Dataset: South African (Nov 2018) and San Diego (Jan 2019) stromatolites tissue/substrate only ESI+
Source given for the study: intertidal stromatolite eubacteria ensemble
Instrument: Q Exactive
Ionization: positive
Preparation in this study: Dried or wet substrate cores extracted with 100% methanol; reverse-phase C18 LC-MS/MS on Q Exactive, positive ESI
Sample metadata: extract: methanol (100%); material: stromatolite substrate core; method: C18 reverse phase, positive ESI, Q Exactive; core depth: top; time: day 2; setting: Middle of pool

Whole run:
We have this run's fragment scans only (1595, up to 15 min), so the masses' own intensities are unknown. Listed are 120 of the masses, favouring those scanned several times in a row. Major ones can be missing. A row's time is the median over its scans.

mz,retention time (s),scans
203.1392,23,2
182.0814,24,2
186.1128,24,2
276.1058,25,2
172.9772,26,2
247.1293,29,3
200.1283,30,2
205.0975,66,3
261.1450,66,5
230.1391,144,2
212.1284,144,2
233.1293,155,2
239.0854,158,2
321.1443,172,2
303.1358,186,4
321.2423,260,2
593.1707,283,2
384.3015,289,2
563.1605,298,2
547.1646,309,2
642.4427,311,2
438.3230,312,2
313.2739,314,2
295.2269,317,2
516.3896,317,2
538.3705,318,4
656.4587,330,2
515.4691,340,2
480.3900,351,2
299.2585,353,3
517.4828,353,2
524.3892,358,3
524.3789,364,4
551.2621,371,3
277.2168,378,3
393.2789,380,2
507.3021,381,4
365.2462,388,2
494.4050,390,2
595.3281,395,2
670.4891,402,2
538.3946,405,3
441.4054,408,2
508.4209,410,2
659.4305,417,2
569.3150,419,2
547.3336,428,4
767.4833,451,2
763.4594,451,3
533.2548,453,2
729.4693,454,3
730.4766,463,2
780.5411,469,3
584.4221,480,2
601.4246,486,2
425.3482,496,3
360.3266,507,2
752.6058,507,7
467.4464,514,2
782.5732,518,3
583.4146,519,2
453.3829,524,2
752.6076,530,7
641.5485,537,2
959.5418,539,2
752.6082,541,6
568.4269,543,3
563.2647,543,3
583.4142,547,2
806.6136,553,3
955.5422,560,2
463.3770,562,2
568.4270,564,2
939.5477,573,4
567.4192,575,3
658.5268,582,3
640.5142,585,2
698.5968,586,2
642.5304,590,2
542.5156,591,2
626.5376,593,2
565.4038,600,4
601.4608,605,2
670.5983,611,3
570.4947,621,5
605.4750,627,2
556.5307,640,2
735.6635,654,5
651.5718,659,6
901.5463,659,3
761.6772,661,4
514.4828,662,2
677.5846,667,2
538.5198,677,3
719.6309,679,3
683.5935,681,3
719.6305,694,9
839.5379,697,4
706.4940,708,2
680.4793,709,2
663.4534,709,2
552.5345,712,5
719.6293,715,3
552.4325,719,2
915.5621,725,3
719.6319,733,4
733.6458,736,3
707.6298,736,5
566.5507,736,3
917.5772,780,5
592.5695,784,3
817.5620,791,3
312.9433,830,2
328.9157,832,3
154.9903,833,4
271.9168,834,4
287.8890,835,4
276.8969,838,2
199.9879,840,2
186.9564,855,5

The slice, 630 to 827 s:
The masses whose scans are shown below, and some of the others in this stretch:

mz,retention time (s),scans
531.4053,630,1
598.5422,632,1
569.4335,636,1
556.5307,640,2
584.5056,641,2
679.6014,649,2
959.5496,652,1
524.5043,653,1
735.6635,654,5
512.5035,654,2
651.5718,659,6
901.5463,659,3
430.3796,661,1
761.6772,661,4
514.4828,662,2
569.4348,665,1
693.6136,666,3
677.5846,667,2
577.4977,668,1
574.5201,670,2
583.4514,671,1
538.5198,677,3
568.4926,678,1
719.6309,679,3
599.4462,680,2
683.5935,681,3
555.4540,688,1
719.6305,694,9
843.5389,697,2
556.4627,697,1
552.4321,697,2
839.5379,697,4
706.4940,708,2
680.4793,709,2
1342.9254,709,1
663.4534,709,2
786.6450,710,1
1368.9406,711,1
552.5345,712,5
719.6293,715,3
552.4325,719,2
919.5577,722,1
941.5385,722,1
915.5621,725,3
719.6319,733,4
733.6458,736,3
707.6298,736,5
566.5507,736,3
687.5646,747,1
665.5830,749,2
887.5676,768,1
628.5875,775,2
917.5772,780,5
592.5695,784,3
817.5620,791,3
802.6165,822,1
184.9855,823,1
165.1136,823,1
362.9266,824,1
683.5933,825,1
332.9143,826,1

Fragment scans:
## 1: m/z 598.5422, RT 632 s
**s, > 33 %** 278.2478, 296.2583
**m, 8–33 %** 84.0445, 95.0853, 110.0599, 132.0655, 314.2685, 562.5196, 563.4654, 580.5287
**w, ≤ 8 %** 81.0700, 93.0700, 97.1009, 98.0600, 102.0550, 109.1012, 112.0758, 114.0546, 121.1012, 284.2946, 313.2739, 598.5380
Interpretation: Composition C36H72NO5+; not identified further.
Peak formulas, by exact mass: 81.0700 C6H9+; 84.0445 C4H6NO+; 93.0700 C7H9+; 95.0853 C7H11+; 97.1009 C7H13+; 98.0600 C5H8NO+; 102.0550 C4H8NO2+; 109.1012 C8H13+; 110.0599 C6H8NO+; 112.0758 C6H10NO+; 114.0546 C5H8NO2+; 121.1012 C9H13+; 132.0655 C5H10NO3+; 278.2478 C18H32NO+; 284.2946 C18H38NO+; 296.2583 C18H34NO2+; 313.2739 C19H37O3+; 314.2685 C18H36NO3+; 562.5196 C36H68NO3+; 580.5287 C36H70NO4+; 598.5380 C36H72NO5+ precursor

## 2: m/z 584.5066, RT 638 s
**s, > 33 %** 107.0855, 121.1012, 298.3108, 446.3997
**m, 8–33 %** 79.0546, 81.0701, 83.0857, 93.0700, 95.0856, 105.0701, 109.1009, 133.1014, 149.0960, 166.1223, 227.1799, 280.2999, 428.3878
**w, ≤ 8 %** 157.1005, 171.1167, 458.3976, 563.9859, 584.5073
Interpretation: Low-mass fragments fit 171.1167 C13H15+, 157.1005 C12H13+, 149.0960 C10H13O+, 133.1014 C10H13+, 121.1012 C9H13+, 109.1009 C8H13+, 107.0855 C8H11+, 105.0701 C8H9+, 95.0856 C7H11+, 93.0700 C7H9+, 83.0857 C6H11+, 81.0701 C6H9+, 79.0546 C6H7+. Formula candidates: C38H66NO3+ 0.44. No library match.

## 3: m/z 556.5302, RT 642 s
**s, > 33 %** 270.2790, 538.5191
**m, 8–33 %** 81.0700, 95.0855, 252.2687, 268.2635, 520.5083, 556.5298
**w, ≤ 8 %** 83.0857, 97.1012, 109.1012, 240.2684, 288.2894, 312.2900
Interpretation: C34H70NO4+; most likely C34H69NO4 as [M+H]+. No structure assigned. Class: Sphingolipids.
Peak formulas, by exact mass: 81.0700 C6H9+; 83.0857 C6H11+; 95.0855 C7H11+; 97.1012 C7H13+; 109.1012 C8H13+; 240.2684 C16H34N+; 252.2687 C17H34N+; 268.2635 C17H34NO+; 270.2790 C17H36NO+; 288.2894 C17H38NO2+; 312.2900 C19H38NO2+; 520.5083 C34H66NO2+; 538.5191 C34H68NO3+; 556.5298 C34H70NO4+ precursor

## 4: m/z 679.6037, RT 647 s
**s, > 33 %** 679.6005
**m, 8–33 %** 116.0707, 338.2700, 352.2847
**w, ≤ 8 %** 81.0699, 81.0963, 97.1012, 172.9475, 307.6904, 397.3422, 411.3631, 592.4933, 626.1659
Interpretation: Low-mass fragments fit 116.0707 C5H10NO2+, 97.1012 C7H13+, 81.0699 C6H9+. Formula: undetermined. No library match.

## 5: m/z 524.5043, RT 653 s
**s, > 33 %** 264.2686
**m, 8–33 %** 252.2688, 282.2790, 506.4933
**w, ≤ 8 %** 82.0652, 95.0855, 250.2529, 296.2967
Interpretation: ceramide; Cer 18:1;O2/15:0; C33H65NO3; [M+H]+. Double-bond positions are not determined.
Peak formulas, by exact mass: 82.0652 C5H8N+; 95.0855 C7H11+; 250.2529 C17H32N+; 252.2688 C17H34N+; 264.2686 C18H34N+; 282.2790 C18H36NO+; 506.4933 C33H64NO2+

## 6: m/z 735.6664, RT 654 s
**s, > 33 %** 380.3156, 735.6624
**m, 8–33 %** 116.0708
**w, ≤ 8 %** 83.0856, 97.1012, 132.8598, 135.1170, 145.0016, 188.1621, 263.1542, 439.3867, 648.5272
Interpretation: Low-mass fragments fit 135.1170 C10H15+, 116.0708 C5H10NO2+, 97.1012 C7H13+, 83.0856 C6H11+. Formula: undetermined. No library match.

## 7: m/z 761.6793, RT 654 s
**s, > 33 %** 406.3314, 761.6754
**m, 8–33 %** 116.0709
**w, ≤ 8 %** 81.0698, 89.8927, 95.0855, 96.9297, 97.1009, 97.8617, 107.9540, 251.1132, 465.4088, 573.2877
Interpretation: Low-mass fragments fit 116.0709 C5H10NO2+, 97.1009 C7H13+, 95.0855 C7H11+, 81.0698 C6H9+. Formula: undetermined. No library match.

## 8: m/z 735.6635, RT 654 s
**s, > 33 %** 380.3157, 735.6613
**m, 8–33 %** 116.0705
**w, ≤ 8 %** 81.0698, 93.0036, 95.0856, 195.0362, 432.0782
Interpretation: Low-mass fragments fit 116.0705 C5H10NO2+, 95.0856 C7H11+, 81.0698 C6H9+. Formula: undetermined. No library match.

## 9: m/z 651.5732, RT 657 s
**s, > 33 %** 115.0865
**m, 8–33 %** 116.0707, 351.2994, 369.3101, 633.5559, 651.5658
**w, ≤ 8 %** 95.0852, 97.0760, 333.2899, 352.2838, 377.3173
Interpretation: Low-mass fragments fit 116.0707 C5H10NO2+, 115.0865 C5H11N2O+. Formula: undetermined. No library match.

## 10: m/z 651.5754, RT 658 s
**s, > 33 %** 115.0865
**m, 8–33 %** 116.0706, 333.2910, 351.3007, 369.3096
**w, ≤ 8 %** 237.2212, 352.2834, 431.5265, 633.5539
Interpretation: Low-mass fragments fit 116.0706 C5H10NO2+, 115.0865 C5H11N2O+. Formula: undetermined. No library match.

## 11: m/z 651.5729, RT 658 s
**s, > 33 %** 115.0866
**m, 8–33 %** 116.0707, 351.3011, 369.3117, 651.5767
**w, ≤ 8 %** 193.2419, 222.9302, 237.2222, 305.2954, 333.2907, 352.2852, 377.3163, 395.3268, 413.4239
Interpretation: Low-mass fragments fit 116.0707 C5H10NO2+, 115.0866 C5H11N2O+. Formula: undetermined. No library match.

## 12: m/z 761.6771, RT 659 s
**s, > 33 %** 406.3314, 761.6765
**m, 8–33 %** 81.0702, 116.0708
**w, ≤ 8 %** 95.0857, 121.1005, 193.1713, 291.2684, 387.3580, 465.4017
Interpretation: Low-mass fragments fit 121.1005 C9H13+, 116.0708 C5H10NO2+, 95.0857 C7H11+, 81.0702 C6H9+. Formula: undetermined. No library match.

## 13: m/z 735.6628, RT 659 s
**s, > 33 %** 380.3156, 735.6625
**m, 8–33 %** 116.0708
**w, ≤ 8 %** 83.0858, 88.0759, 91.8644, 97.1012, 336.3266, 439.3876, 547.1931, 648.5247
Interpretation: Low-mass fragments fit 116.0708 C5H10NO2+, 97.1012 C7H13+, 88.0759 C4H10NO+, 83.0858 C6H11+. Formula candidates: C45H87N2O5+ 0.35. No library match.

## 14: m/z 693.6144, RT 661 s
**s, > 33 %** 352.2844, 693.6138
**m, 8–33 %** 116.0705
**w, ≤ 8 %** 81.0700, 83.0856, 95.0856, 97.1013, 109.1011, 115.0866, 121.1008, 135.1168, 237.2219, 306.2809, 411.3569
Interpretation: Tentative composition C42H81N2O5+. The call may need more than this one scan.
Peak formulas, by exact mass: 81.0700 C6H9+; 83.0856 C6H11+; 95.0856 C7H11+; 97.1013 C7H13+; 115.0866 C5H11N2O+; 116.0705 C5H10NO2+; 237.2219 C16H29O+; 352.2844 C21H38NO3+; 411.3569 C24H47N2O3+; 693.6138 C42H81N2O5+ precursor

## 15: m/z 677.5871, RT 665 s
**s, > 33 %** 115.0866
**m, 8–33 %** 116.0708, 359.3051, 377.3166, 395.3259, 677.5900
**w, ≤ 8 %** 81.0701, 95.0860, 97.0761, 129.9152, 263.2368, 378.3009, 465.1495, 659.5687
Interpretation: C41H77N2O5+; most likely C41H76N2O5 as [M+H]+. No structure assigned. Class: Carboxylic acids and derivatives.
Candidates for C41H76N2O5 [M+H]+, with the chance of each: CCCCCCCCC=CCCCCCCCC(=O)OC(C=CCCCCCCCC)CCCCCCC(=O)NC(CCCN)C(=O)O, p=6%; CCCCCCCCC=CCCCCCCCC(=O)OC(CCCCCC=CCCCCCCCC)CC(=O)NC(CCCN)C(=O)O (in silico), p=5%; something else, p=89%
Peak formulas, by exact mass: 95.0860 C7H11+; 115.0866 C5H11N2O+; 116.0708 C5H10NO2+; 359.3051 C23H39N2O+; 377.3166 C23H41N2O2+; 378.3009 C23H40NO3+; 395.3259 C23H43N2O3+; 677.5900 C41H77N2O5+ precursor

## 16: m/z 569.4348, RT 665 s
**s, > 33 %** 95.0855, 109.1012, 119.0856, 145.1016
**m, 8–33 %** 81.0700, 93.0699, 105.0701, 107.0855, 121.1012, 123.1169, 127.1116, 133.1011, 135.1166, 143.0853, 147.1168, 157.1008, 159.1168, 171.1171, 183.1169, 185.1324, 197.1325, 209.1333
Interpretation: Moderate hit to Zeaxanthin, CC(C=CC=C(C)C=CC1=C(C)CC(O)CC1(C)C)=CC=CC=C(C)C=CC=C(C)C=CC1=C(C)CC(O)CC1(C)C; C40H56O2 as [M+H]+. The formula is firmer than the structure. Belongs to Lipids and lipid-like molecules / Prenol lipids.
Peak formulas, by exact mass: 93.0699 C7H9+; 95.0855 C7H11+; 105.0701 C8H9+; 107.0855 C8H11+; 109.1012 C8H13+; 119.0856 C9H11+; 121.1012 C9H13+; 133.1011 C10H13+; 135.1166 C10H15+; 143.0853 C11H11+; 145.1016 C11H13+; 147.1168 C11H15+; 157.1008 C12H13+; 159.1168 C12H15+; 171.1171 C13H15+; 183.1169 C14H15+; 185.1324 C14H17+; 197.1325 C15H17+; 209.1333 C16H17+

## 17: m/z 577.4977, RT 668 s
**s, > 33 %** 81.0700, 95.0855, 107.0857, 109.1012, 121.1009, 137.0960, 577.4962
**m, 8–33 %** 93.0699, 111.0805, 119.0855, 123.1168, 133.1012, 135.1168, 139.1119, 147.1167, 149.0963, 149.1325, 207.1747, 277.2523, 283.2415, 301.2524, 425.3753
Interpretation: Tentative composition C40H65O2+.
Peak formulas, by exact mass: 81.0700 C6H9+; 93.0699 C7H9+; 95.0855 C7H11+; 107.0857 C8H11+; 109.1012 C8H13+; 111.0805 C7H11O+; 119.0855 C9H11+; 121.1009 C9H13+; 123.1168 C9H15+; 133.1012 C10H13+; 135.1168 C10H15+; 137.0960 C9H13O+; 139.1119 C9H15O+; 147.1167 C11H15+; 149.0963 C10H13O+; 149.1325 C11H17+; 207.1747 C14H23O+; 277.2523 C19H33O+; 283.2415 C21H31+; 301.2524 C21H33O+; 577.4962 C40H65O2+ precursor

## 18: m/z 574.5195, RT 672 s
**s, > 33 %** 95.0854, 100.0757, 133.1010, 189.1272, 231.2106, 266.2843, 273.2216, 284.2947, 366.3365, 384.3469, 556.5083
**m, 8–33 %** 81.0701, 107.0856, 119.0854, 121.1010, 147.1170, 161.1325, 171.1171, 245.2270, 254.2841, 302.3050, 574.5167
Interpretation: Tentative composition C37H68NO3+.
Peak formulas, by exact mass: 81.0701 C6H9+; 95.0854 C7H11+; 100.0757 C5H10NO+; 107.0856 C8H11+; 119.0854 C9H11+; 121.1010 C9H13+; 133.1010 C10H13+; 147.1170 C11H15+; 161.1325 C12H17+; 171.1171 C13H15+; 189.1272 C13H17O+; 231.2106 C17H27+; 245.2270 C18H29+; 254.2841 C17H36N+; 266.2843 C18H36N+; 273.2216 C19H29O+; 284.2947 C18H38NO+; 302.3050 C18H40NO2+; 366.3365 C23H44NO2+; 384.3469 C23H46NO3+; 556.5083 C37H66NO2+; 574.5167 C37H68NO3+ precursor

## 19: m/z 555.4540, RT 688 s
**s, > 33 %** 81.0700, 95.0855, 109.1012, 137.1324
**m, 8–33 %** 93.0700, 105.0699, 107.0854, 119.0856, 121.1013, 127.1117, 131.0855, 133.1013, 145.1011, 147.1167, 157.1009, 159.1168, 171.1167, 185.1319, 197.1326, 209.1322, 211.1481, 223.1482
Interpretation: Low-mass fragments fit 171.1167 C13H15+, 159.1168 C12H15+, 157.1009 C12H13+, 147.1167 C11H15+, 145.1011 C11H13+, 137.1324 C10H17+, 133.1013 C10H13+, 131.0855 C10H11+, 127.1117 C8H15O+, 121.1013 C9H13+, 119.0856 C9H11+, 109.1012 C8H13+, 107.0854 C8H11+, 105.0699 C8H9+, 95.0855 C7H11+, 93.0700 C7H9+, 81.0700 C6H9+. Formula candidates: C40H59O+ 0.30; C35H59N2O3+ 0.10. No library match.

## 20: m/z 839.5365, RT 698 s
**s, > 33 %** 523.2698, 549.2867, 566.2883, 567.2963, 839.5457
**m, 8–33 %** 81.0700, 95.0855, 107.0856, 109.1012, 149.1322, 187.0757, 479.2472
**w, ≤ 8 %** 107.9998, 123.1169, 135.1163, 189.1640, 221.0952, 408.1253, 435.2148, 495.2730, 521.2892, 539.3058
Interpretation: Low-mass fragments fit 149.1322 C11H17+, 135.1163 C10H15+, 123.1169 C9H15+, 109.1012 C8H13+, 107.0856 C8H11+, 95.0855 C7H11+, 81.0700 C6H9+. Formula: undetermined. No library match.

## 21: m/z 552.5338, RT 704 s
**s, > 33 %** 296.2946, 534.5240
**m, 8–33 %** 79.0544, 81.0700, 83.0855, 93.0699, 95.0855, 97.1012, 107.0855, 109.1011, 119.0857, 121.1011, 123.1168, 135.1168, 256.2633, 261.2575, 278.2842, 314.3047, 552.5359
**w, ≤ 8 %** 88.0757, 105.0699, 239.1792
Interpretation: C35H70NO3+; most likely C35H69NO3 as [M+H]+. No structure assigned. Class: Sphingolipids.
Peak formulas, by exact mass: 79.0544 C6H7+; 81.0700 C6H9+; 83.0855 C6H11+; 88.0757 C4H10NO+; 93.0699 C7H9+; 95.0855 C7H11+; 97.1012 C7H13+; 105.0699 C8H9+; 107.0855 C8H11+; 109.1011 C8H13+; 119.0857 C9H11+; 121.1011 C9H13+; 123.1168 C9H15+; 135.1168 C10H15+; 256.2633 C16H34NO+; 261.2575 C19H33+; 278.2842 C19H36N+; 296.2946 C19H38NO+; 314.3047 C19H40NO2+; 534.5240 C35H68NO2+; 552.5359 C35H70NO3+ precursor

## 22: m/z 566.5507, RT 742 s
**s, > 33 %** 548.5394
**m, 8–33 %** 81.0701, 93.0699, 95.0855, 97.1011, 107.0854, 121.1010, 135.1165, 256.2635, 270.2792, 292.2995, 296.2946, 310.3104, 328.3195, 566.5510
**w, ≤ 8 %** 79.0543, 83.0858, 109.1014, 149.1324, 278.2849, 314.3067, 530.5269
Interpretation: [M+H]+ of Cer 36:1;O2, C36H71NO3.
Peak formulas, by exact mass: 79.0543 C6H7+; 81.0701 C6H9+; 83.0858 C6H11+; 93.0699 C7H9+; 95.0855 C7H11+; 97.1011 C7H13+; 107.0854 C8H11+; 109.1014 C8H13+; 121.1010 C9H13+; 135.1165 C10H15+; 256.2635 C16H34NO+; 270.2792 C17H36NO+; 278.2849 C19H36N+; 292.2995 C20H38N+; 296.2946 C19H38NO+; 310.3104 C20H40NO+; 314.3067 C19H40NO2+; 548.5394 C36H70NO2+; 566.5510 C36H72NO3+ precursor

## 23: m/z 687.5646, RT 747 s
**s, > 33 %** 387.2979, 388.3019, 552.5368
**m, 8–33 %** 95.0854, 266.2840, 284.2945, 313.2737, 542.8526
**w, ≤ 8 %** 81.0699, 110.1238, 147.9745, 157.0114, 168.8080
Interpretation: C40H76N2NaO5+; most likely C40H76N2O5 as [M+Na]+. No structure assigned. Class: Carboxylic acids and derivatives. Another ion of the same compound would help confirm this.
Peak formulas, by exact mass: 81.0699 C6H9+; 95.0854 C7H11+; 157.0114 C4H6NaO5+; 266.2840 C18H36N+; 284.2945 C18H38NO+; 313.2737 C19H37O3+; 387.2979 C22H40N2NaO2+; 552.5368 C35H70NO3+

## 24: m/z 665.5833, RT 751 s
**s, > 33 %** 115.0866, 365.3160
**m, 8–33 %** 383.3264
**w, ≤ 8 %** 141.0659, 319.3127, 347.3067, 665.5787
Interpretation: Appears at about the same time as scan 23, and the two masses fit one molecule, C40H76N2O5, as [M+Na]+ there and [M+H]+ here. So this ion is probably C40H77N2O5+.
Candidates for C40H76N2O5 [M+H]+, with the chance of each: CCCCCCCCC=CCCCCCCCC(=O)OC(CCCCCCCCCCCCCC)CC(=O)NC(CCCN)C(=O)O (in silico), p=18%; CCCCCCCCC=CCCCCCCCC(=O)OC(CCCCCCCC)CCCCCCCC(=O)NC(CCCN)C(=O)O, p=9%; something else, p=73%
Peak formulas, by exact mass: 115.0866 C5H11N2O+; 141.0659 C6H9N2O2+; 347.3067 C22H39N2O+; 365.3160 C22H41N2O2+; 383.3264 C22H43N2O3+; 665.5787 C40H77N2O5+ precursor

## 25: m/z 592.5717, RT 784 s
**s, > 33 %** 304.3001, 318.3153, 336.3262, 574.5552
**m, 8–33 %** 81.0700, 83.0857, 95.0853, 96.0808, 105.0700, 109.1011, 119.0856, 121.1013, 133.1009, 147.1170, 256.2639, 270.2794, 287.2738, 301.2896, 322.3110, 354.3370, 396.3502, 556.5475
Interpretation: Low-mass fragments fit 147.1170 C11H15+, 133.1009 C10H13+, 121.1013 C9H13+, 119.0856 C9H11+, 109.1011 C8H13+, 105.0700 C8H9+, 96.0808 C6H10N+, 95.0853 C7H11+, 83.0857 C6H11+, 81.0700 C6H9+. Formula: undetermined. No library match.

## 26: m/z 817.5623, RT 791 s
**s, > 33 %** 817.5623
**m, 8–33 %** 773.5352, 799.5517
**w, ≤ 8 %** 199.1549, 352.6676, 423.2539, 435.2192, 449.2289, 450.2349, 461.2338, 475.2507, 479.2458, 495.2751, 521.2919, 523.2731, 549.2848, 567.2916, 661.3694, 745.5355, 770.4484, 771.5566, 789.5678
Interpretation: Mass differences fit H2O to 799.5517, CH2O2 to 771.5566. Formula: undetermined. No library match.

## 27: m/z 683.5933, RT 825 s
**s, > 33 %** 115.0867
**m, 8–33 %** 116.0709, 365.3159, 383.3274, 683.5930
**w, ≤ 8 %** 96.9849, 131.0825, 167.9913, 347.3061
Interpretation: C40H79N2O6+; most likely C40H78N2O6 as [M+H]+. No structure assigned. Class: Carboxylic acids and derivatives.
Peak formulas, by exact mass: 115.0867 C5H11N2O+; 116.0709 C5H10NO2+; 131.0825 C5H11N2O2+; 347.3061 C22H39N2O+; 365.3159 C22H41N2O2+; 383.3274 C22H43N2O3+; 683.5930 C40H79N2O6+ precursor

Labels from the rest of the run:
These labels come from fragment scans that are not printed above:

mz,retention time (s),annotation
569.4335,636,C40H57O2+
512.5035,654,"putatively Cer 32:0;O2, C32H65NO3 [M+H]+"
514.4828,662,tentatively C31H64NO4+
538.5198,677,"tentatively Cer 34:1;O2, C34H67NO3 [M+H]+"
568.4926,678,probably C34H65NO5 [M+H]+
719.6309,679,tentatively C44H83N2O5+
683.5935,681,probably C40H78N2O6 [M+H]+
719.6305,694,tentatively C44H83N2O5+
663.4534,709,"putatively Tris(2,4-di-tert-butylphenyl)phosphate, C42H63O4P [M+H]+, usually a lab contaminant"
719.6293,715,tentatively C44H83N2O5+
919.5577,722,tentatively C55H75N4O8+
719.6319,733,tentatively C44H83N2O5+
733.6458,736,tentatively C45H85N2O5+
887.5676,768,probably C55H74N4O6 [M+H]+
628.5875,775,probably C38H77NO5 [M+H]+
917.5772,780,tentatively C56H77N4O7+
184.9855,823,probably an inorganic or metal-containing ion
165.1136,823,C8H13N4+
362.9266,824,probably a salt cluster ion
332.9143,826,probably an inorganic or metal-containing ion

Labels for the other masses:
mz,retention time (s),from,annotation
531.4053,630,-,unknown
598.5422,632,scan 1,C36H72NO5+
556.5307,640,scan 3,probably C34H69NO4 [M+H]+
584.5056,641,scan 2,unknown
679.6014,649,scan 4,unknown
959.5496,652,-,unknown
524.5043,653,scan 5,"Cer 18:1;O2/15:0, C33H65NO3 [M+H]+"
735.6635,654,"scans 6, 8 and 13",unknown
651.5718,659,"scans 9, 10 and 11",unknown
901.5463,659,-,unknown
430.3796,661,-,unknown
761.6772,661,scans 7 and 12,unknown
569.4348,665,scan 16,"tentatively Zeaxanthin or an isomer, C40H56O2 [M+H]+"
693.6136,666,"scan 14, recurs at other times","tentatively C42H81N2O5+ (perhaps background, or a peak's tail)"
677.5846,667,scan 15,probably C41H76N2O5 [M+H]+
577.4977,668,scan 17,tentatively C40H65O2+
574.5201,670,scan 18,tentatively C37H68NO3+
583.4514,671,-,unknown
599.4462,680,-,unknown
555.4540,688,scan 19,unknown
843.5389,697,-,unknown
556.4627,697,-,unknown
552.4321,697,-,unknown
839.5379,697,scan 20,unknown
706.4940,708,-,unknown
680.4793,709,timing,"probably [M+NH4]+ of the molecule that gives 663.4534 (putatively Tris(2,4-di-tert-butylphenyl)phosphate), usually a lab contaminant"
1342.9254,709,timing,"probably [2M+NH4]+ of the molecule that gives 663.4534 (putatively Tris(2,4-di-tert-butylphenyl)phosphate), usually a lab contaminant"
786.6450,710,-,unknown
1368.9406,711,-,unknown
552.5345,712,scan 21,probably C35H69NO3 [M+H]+
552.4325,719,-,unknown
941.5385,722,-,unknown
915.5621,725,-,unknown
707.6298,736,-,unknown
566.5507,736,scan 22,"Cer 36:1;O2, C36H71NO3 [M+H]+"
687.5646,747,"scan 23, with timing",probably [M+Na]+ of the molecule that gives 665.5830 (C40H76N2O5)
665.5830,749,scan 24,probably C40H76N2O5 [M+H]+
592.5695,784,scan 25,unknown
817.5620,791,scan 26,unknown
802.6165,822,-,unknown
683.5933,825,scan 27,probably C40H78N2O6 [M+H]+

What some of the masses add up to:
- At 709 s, 3 masses probably come from one molecule, putatively Tris(2,4-di-tert-butylphenyl)phosphate (C42H63O4P), usually a lab contaminant: 663.4534 [M+H]+, 680.4793 [M+NH4]+ and 1342.9254 [2M+NH4]+.
- At 749 s, 2 masses probably come from one molecule, C40H76N2O5: 665.5830 [M+H]+ and 687.5646 [M+Na]+.